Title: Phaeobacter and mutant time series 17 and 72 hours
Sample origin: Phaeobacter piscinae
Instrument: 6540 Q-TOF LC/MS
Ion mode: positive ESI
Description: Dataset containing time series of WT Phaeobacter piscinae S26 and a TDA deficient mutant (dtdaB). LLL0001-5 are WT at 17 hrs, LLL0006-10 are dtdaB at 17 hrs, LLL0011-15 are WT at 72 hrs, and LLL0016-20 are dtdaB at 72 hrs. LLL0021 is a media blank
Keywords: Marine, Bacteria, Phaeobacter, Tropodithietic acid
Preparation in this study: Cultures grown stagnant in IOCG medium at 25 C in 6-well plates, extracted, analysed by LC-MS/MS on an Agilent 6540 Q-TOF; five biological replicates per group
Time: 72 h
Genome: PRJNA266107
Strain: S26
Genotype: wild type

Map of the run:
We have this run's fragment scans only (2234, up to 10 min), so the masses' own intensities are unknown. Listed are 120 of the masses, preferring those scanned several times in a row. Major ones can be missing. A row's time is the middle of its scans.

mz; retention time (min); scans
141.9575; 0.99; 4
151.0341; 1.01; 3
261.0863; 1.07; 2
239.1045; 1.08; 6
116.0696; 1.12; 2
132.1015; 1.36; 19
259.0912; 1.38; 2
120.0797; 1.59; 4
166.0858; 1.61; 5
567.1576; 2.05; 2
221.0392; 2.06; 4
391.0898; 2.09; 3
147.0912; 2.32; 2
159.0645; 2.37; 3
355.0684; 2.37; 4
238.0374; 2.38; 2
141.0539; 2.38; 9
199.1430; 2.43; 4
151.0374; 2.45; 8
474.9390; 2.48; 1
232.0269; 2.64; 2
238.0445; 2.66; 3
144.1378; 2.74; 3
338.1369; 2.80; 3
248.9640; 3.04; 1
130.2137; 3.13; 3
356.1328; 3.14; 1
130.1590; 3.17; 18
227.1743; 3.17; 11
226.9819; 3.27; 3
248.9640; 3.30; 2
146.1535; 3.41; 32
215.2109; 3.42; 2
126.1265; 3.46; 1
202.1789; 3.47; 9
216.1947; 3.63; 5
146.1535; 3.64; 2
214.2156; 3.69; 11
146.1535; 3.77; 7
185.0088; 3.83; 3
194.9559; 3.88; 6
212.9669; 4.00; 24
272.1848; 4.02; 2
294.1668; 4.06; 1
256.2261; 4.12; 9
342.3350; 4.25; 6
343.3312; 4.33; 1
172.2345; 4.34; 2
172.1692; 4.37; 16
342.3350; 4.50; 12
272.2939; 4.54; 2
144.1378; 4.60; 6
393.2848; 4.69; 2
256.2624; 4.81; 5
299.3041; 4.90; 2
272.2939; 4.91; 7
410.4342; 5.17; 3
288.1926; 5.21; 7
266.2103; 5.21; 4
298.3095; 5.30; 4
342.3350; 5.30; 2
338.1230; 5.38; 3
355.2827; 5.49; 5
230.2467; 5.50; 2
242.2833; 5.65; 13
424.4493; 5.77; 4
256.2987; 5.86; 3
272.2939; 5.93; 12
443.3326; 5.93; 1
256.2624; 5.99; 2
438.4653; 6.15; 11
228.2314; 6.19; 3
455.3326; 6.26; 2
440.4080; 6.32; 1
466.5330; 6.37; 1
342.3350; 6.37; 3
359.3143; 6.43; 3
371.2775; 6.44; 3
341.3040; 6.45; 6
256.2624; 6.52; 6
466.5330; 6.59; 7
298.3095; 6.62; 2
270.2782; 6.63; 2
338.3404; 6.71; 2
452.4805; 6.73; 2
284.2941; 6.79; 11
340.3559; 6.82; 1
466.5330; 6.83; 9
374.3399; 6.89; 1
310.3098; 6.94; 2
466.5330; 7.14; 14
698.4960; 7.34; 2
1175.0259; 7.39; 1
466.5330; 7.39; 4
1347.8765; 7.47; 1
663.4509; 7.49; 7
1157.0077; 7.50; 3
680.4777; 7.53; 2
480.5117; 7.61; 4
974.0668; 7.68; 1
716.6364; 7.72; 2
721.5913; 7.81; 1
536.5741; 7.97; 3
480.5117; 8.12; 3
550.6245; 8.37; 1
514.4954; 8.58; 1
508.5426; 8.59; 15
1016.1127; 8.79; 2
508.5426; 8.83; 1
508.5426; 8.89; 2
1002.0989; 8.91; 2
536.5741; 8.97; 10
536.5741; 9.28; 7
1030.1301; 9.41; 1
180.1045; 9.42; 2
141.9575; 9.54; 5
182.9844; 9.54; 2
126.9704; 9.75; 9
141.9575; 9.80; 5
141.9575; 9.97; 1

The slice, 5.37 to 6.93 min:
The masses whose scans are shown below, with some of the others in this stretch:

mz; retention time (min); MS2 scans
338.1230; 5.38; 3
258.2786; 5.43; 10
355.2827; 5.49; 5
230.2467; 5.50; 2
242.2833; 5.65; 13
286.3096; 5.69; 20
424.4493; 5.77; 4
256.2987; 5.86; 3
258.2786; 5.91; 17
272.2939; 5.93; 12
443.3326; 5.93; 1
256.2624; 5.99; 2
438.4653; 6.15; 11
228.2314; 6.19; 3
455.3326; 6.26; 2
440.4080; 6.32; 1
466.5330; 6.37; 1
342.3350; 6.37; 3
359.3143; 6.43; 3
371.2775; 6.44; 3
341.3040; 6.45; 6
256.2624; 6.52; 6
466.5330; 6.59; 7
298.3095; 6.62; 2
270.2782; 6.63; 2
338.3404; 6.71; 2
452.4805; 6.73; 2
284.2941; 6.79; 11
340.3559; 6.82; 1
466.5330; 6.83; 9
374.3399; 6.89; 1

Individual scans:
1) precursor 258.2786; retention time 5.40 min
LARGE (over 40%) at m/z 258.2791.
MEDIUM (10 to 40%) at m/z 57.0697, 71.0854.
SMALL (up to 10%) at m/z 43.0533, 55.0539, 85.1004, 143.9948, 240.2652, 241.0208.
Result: Composition C16H36NO+; not identified further. (p = 1.00).
Assigned peaks:
- 258.2791 C16H36NO+ (precursor)
- 85.1004 C6H13+
- 71.0854 C5H11+
- 57.0697 C4H9+
- 55.0539 C4H7+
- 43.0533 C3H7+

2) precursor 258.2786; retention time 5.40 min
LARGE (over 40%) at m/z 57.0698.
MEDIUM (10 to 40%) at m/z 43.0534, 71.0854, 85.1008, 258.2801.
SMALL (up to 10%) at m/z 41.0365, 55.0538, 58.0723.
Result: Composition C16H36NO+; not identified further. (p = 0.99).
Assigned peaks:
- 258.2801 C16H36NO+ (precursor)
- 85.1008 C6H13+
- 71.0854 C5H11+
- 57.0698 C4H9+
- 55.0538 C4H7+
- 43.0534 C3H7+

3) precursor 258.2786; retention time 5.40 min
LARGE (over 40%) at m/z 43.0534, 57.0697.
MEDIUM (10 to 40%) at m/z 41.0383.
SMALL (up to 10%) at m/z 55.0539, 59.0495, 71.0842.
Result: Composition C16H36NO+; not identified further. (p = 0.96).
Assigned peaks:
- 59.0495 C3H7O+
- 57.0697 C4H9+
- 55.0539 C4H7+
- 43.0534 C3H7+
- 41.0383 C3H5+

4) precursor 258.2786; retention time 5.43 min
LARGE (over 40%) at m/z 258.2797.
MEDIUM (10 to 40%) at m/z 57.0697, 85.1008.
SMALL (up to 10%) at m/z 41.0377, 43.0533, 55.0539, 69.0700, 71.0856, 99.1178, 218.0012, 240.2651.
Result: Composition C16H36NO+; not identified further. (p = 1.00).
Assigned peaks:
- 258.2797 C16H36NO+ (precursor)
- 99.1178 C7H15+
- 85.1008 C6H13+
- 71.0856 C5H11+
- 69.0700 C5H9+
- 57.0697 C4H9+
- 55.0539 C4H7+
- 43.0533 C3H7+
- 41.0377 C3H5+

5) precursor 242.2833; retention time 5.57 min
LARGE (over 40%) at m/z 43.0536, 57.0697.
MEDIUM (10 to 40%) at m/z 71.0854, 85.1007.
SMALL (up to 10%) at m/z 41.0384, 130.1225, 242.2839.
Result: Composition C16H36N+; not identified further. (p = 1.00). Likely class: Organonitrogen compounds.
Assigned peaks:
- 242.2839 C16H36N+ (precursor)
- 85.1007 C6H13+
- 71.0854 C5H11+
- 57.0697 C4H9+
- 43.0536 C3H7+
- 41.0384 C3H5+

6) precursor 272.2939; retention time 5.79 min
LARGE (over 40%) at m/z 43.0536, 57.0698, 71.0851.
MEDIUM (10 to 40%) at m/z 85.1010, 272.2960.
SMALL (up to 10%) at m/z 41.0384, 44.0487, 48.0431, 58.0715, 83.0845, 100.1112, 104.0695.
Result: Composition C17H38NO+; not identified further. (p = 1.00).
Assigned peaks:
- 272.2960 C17H38NO+ (precursor)
- 100.1112 C6H14N+
- 85.1010 C6H13+
- 83.0845 C6H11+
- 71.0851 C5H11+
- 57.0698 C4H9+
- 44.0487 C2H6N+
- 43.0536 C3H7+
- 41.0384 C3H5+

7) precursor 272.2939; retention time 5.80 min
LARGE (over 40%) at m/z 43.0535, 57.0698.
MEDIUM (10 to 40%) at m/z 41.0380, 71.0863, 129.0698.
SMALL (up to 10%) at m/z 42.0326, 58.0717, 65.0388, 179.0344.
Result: Composition C17H38NO+; not identified further. (p = 0.98).
Assigned peaks:
- 71.0863 C5H11+
- 57.0698 C4H9+
- 43.0535 C3H7+
- 41.0380 C3H5+

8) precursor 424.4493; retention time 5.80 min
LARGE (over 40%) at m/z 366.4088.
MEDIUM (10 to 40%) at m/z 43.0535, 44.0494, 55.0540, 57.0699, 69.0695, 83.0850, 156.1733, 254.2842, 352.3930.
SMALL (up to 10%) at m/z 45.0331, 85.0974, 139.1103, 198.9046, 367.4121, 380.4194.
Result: Composition C28H58NO+; not identified further. (p = 0.95).
Assigned peaks:
- 366.4088 C25H52N+ loss of C3H6O
- 352.3930 C24H50N+ loss of C4H8O
- 254.2842 C17H36N+
- 156.1733 C10H22N+
- 83.0850 C6H11+
- 69.0695 C5H9+
- 57.0699 C4H9+
- 55.0540 C4H7+
- 45.0331 C2H5O+
- 44.0494 C2H6N+
- 43.0535 C3H7+

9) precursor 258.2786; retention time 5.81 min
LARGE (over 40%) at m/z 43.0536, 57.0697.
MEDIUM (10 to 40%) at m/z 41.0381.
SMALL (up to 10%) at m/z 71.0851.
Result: Composition C16H36NO+; not identified further. (p = 0.96).
Assigned peaks:
- 71.0851 C5H11+
- 57.0697 C4H9+
- 43.0536 C3H7+
- 41.0381 C3H5+

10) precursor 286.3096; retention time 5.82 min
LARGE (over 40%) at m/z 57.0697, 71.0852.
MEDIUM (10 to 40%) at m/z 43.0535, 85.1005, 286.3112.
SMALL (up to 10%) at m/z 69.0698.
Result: Composition C18H40NO+; not identified further. (p = 1.00).
Assigned peaks:
- 286.3112 C18H40NO+ (precursor)
- 85.1005 C6H13+
- 71.0852 C5H11+
- 69.0698 C5H9+
- 57.0697 C4H9+
- 43.0535 C3H7+

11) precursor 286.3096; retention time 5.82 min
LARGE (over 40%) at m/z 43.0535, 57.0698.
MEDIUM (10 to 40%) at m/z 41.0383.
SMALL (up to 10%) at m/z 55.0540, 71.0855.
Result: Composition C18H40NO+; not identified further. (p = 0.93).
Assigned peaks:
- 71.0855 C5H11+
- 57.0698 C4H9+
- 55.0540 C4H7+
- 43.0535 C3H7+
- 41.0383 C3H5+

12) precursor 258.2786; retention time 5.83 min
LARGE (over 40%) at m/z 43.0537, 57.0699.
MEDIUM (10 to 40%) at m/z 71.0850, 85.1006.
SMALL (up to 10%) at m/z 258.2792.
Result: Composition C16H36NO+; not identified further. (p = 0.99).
Assigned peaks:
- 258.2792 C16H36NO+ (precursor)
- 85.1006 C6H13+
- 71.0850 C5H11+
- 57.0699 C4H9+
- 43.0537 C3H7+

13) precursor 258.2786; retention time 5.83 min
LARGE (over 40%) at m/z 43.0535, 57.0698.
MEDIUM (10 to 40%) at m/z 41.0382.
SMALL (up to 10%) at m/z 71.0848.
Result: Composition C16H36NO+; not identified further. (p = 0.96).
Assigned peaks:
- 71.0848 C5H11+
- 57.0698 C4H9+
- 43.0535 C3H7+
- 41.0382 C3H5+

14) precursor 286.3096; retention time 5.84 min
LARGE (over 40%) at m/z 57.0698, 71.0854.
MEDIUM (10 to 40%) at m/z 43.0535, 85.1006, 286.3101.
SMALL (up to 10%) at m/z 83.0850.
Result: Composition C18H40NO+; not identified further. (p = 1.00).
Assigned peaks:
- 286.3101 C18H40NO+ (precursor)
- 85.1006 C6H13+
- 71.0854 C5H11+
- 57.0698 C4H9+
- 43.0535 C3H7+

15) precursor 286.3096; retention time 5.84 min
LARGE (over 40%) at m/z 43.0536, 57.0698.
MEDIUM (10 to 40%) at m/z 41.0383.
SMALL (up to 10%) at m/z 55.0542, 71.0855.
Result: Composition C18H40NO+; not identified further. (p = 0.93).
Assigned peaks:
- 71.0855 C5H11+
- 57.0698 C4H9+
- 55.0542 C4H7+
- 43.0536 C3H7+
- 41.0383 C3H5+

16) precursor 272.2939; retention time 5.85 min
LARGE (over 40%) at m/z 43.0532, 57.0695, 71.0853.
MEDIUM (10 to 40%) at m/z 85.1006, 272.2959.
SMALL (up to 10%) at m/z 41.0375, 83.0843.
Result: Composition C17H38NO+; not identified further. (p = 1.00).
Assigned peaks:
- 272.2959 C17H38NO+ (precursor)
- 85.1006 C6H13+
- 71.0853 C5H11+
- 57.0695 C4H9+
- 43.0532 C3H7+
- 41.0375 C3H5+

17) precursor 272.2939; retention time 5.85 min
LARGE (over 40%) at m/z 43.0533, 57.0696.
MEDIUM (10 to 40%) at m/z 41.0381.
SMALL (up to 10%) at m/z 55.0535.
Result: Composition C17H38NO+; not identified further. (p = 0.98).
Assigned peaks:
- 57.0696 C4H9+
- 55.0535 C4H7+
- 43.0533 C3H7+
- 41.0381 C3H5+

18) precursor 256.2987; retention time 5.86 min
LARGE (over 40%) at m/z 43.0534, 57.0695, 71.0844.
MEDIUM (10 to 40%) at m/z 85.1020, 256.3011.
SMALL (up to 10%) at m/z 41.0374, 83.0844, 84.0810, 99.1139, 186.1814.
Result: Composition C17H38N+; not identified further. (p = 1.00). Likely class: Organonitrogen compounds.
Assigned peaks:
- 256.3011 C17H38N+ (precursor)
- 85.1020 C6H13+
- 71.0844 C5H11+
- 57.0695 C4H9+
- 43.0534 C3H7+

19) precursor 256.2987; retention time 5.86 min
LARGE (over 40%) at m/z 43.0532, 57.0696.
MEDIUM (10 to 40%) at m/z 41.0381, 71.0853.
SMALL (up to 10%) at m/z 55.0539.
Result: Tentative composition C17H38N+. (p = 0.85). Likely class: Organonitrogen compounds.
Assigned peaks:
- 71.0853 C5H11+
- 57.0696 C4H9+
- 55.0539 C4H7+
- 43.0532 C3H7+
- 41.0381 C3H5+

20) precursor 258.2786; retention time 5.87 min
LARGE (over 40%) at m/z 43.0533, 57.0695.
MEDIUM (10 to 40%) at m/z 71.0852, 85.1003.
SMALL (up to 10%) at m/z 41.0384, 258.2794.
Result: Composition C16H36NO+; not identified further. (p = 0.99).
Assigned peaks:
- 258.2794 C16H36NO+ (precursor)
- 85.1003 C6H13+
- 71.0852 C5H11+
- 57.0695 C4H9+
- 43.0533 C3H7+

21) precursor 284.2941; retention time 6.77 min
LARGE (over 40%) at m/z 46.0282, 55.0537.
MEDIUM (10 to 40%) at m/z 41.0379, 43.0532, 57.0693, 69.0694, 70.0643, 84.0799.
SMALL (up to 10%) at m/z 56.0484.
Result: Tentative composition C18H38NO+. A better scan would help confirm this. (p = 0.90).
Ranked candidates for C18H37NO [M+H]+:
- 0.30 Dodecanamide, N-hexyl-, CCCCCCCCCCCC(=O)NCCCCCC
- 0.03 N-hexadecylacetamide, CCCCCCCCCCCCCCCCNC(C)=O
- 0.67 other
Assigned peaks:
- 84.0799 C5H10N+
- 70.0643 C4H8N+
- 69.0694 C5H9+
- 57.0693 C4H9+
- 56.0484 C3H6N+
- 55.0537 C4H7+
- 46.0282 CH4NO+
- 43.0532 C3H7+
- 41.0379 C3H5+

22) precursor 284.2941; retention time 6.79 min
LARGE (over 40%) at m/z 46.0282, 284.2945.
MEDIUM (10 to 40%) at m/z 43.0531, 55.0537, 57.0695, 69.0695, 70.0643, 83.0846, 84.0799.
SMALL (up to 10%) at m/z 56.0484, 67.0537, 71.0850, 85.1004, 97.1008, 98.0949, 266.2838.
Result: Composition C18H38NO+; not identified further. A better scan would help confirm this. (p = 0.90).
Ranked candidates for C18H37NO [M+H]+:
- 0.30 Dodecanamide, N-hexyl-, CCCCCCCCCCCC(=O)NCCCCCC
- 0.03 N-hexadecylacetamide, CCCCCCCCCCCCCCCCNC(C)=O
- 0.67 other
Assigned peaks:
- 284.2945 C18H38NO+ (precursor)
- 266.2838 C18H36N+ loss of H2O
- 97.1008 C7H13+
- 84.0799 C5H10N+
- 83.0846 C6H11+
- 71.0850 C5H11+
- 70.0643 C4H8N+
- 69.0695 C5H9+
- 57.0695 C4H9+
- 55.0537 C4H7+
- 46.0282 CH4NO+
- 43.0531 C3H7+

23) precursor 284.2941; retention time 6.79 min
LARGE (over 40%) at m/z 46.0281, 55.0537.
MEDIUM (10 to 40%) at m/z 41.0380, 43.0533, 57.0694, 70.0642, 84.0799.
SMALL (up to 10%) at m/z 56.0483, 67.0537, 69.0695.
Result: Composition C18H38NO+; not identified further. A better scan would help confirm this. (p = 0.91).
Ranked candidates for C18H37NO [M+H]+:
- 0.30 Dodecanamide, N-hexyl-, CCCCCCCCCCCC(=O)NCCCCCC
- 0.03 N-hexadecylacetamide, CCCCCCCCCCCCCCCCNC(C)=O
- 0.67 other
Assigned peaks:
- 84.0799 C5H10N+
- 70.0642 C4H8N+
- 69.0695 C5H9+
- 67.0537 C5H7+
- 57.0694 C4H9+
- 56.0483 C3H6N+
- 55.0537 C4H7+
- 46.0281 CH4NO+
- 43.0533 C3H7+
- 41.0380 C3H5+

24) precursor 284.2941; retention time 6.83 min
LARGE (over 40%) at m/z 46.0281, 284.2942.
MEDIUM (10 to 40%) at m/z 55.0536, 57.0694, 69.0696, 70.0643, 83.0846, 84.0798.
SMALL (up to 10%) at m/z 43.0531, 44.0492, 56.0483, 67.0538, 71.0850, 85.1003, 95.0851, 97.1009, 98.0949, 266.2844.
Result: Composition C18H38NO+; not identified further. A better scan would help confirm this. (p = 0.92).
Ranked candidates for C18H37NO [M+H]+:
- 0.30 Dodecanamide, N-hexyl-, CCCCCCCCCCCC(=O)NCCCCCC
- 0.03 N-hexadecylacetamide, CCCCCCCCCCCCCCCCNC(C)=O
- 0.67 other
Assigned peaks:
- 284.2942 C18H38NO+ (precursor)
- 266.2844 C18H36N+ loss of H2O
- 97.1009 C7H13+
- 95.0851 C7H11+
- 85.1003 C6H13+
- 84.0798 C5H10N+
- 83.0846 C6H11+
- 71.0850 C5H11+
- 70.0643 C4H8N+
- 69.0696 C5H9+
- 67.0538 C5H7+
- 57.0694 C4H9+
- 56.0483 C3H6N+
- 55.0536 C4H7+
- 46.0281 CH4NO+
- 44.0492 C2H6N+
- 43.0531 C3H7+

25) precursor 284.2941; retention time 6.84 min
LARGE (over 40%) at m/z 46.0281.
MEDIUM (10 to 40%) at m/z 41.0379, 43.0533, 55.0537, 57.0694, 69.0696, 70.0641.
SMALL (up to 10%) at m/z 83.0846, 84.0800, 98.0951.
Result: C18H38NO+; most likely C18H37NO as [M+H]+. No structure assigned. A better scan would help confirm this. (p = 0.71).
Ranked candidates for C18H37NO [M+H]+:
- 0.30 Dodecanamide, N-hexyl-, CCCCCCCCCCCC(=O)NCCCCCC
- 0.03 N-hexadecylacetamide, CCCCCCCCCCCCCCCCNC(C)=O
- 0.67 other
Assigned peaks:
- 84.0800 C5H10N+
- 70.0641 C4H8N+
- 69.0696 C5H9+
- 57.0694 C4H9+
- 55.0537 C4H7+
- 46.0281 CH4NO+
- 43.0533 C3H7+
- 41.0379 C3H5+

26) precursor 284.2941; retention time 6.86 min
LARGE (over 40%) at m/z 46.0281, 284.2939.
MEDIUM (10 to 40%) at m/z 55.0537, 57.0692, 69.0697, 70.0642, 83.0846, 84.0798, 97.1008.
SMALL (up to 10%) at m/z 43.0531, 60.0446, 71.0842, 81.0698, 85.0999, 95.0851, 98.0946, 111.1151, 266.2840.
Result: C18H38NO+; most likely C18H37NO as [M+H]+. No structure assigned. A better scan would help confirm this. (p = 0.73).
Ranked candidates for C18H37NO [M+H]+:
- 0.33 Dodecanamide, N-hexyl-, CCCCCCCCCCCC(=O)NCCCCCC
- 0.04 N-hexadecylacetamide, CCCCCCCCCCCCCCCCNC(C)=O
- 0.63 other
Assigned peaks:
- 284.2939 C18H38NO+ (precursor)
- 266.2840 C18H36N+ loss of H2O
- 97.1008 C7H13+
- 95.0851 C7H11+
- 84.0798 C5H10N+
- 83.0846 C6H11+
- 70.0642 C4H8N+
- 69.0697 C5H9+
- 60.0446 C2H6NO+
- 57.0692 C4H9+
- 55.0537 C4H7+
- 46.0281 CH4NO+
- 43.0531 C3H7+

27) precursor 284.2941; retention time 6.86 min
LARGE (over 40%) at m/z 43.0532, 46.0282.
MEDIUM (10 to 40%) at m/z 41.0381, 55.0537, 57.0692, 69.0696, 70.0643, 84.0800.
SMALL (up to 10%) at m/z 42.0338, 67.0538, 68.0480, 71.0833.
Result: C18H38NO+; most likely C18H37NO as [M+H]+. No structure assigned. A better scan would help confirm this. (p = 0.73).
Ranked candidates for C18H37NO [M+H]+:
- 0.33 Dodecanamide, N-hexyl-, CCCCCCCCCCCC(=O)NCCCCCC
- 0.04 N-hexadecylacetamide, CCCCCCCCCCCCCCCCNC(C)=O
- 0.63 other
Assigned peaks:
- 84.0800 C5H10N+
- 70.0643 C4H8N+
- 69.0696 C5H9+
- 57.0692 C4H9+
- 55.0537 C4H7+
- 46.0282 CH4NO+
- 43.0532 C3H7+
- 41.0381 C3H5+

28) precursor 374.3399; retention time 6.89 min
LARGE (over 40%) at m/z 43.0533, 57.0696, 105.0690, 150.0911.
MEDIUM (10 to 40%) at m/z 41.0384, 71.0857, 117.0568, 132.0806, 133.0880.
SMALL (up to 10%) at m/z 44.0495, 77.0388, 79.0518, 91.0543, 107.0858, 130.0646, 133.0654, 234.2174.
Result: C25H44NO+; most likely C25H43NO as [M+H]+. No structure assigned. (p = 0.75).
Assigned peaks:
- 150.0911 C9H12NO+
- 132.0806 C9H10N+
- 130.0646 C9H8N+
- 117.0568 C8H7N+•
- 107.0858 C8H11+
- 105.0690 C8H9+
- 77.0388 C6H5+
- 71.0857 C5H11+
- 57.0696 C4H9+
- 43.0533 C3H7+
- 41.0384 C3H5+

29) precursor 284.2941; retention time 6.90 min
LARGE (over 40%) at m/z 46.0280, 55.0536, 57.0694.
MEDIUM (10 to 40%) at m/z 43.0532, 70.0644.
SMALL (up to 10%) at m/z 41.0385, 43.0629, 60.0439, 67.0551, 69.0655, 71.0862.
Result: C18H38NO+; most likely C18H37NO as [M+H]+. No structure assigned. A better scan would help confirm this. (p = 0.71).
Ranked candidates for C18H37NO [M+H]+:
- 0.30 Dodecanamide, N-hexyl-, CCCCCCCCCCCC(=O)NCCCCCC
- 0.03 N-hexadecylacetamide, CCCCCCCCCCCCCCCCNC(C)=O
- 0.67 other
Assigned peaks:
- 71.0862 C5H11+
- 70.0644 C4H8N+
- 67.0551 C5H7+
- 60.0439 C2H6NO+
- 57.0694 C4H9+
- 55.0536 C4H7+
- 46.0280 CH4NO+
- 43.0532 C3H7+
- 41.0385 C3H5+

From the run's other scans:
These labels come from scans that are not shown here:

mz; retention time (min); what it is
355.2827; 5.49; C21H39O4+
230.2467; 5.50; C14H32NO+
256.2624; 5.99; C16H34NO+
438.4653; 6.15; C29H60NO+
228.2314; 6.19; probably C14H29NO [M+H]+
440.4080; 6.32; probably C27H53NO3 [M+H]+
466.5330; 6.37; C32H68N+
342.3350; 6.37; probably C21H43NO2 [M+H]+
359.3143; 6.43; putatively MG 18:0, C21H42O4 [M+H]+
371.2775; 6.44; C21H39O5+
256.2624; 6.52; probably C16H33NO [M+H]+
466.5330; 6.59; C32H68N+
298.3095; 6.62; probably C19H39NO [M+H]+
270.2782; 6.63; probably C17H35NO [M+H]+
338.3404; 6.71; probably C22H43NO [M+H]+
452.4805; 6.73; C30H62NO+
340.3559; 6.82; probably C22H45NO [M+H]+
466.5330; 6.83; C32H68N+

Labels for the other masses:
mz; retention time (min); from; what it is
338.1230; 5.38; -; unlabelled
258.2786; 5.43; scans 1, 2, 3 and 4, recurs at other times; C16H36NO+ (perhaps background, or a peak's tail)
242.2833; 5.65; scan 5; C16H36N+
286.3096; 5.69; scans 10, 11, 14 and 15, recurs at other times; C18H40NO+ (perhaps background, or a peak's tail)
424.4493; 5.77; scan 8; C28H58NO+
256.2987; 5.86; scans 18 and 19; C17H38N+
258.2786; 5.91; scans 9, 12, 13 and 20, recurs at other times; C16H36NO+ (perhaps background, or a peak's tail)
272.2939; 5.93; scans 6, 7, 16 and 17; C17H38NO+
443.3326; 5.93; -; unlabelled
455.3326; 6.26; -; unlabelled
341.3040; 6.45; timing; probably [M+H-H2O]+ of the molecule that gives 359.3143 (putatively MG 18:0)
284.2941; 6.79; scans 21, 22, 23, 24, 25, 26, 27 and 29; probably C18H37NO [M+H]+
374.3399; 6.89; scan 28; probably C25H43NO [M+H]+

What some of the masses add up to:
- At 6.43 min, 2 masses probably come from one molecule, putatively MG 18:0 (C21H42O4): 359.3143 [M+H]+ and 341.3040 [M+H-H2O]+.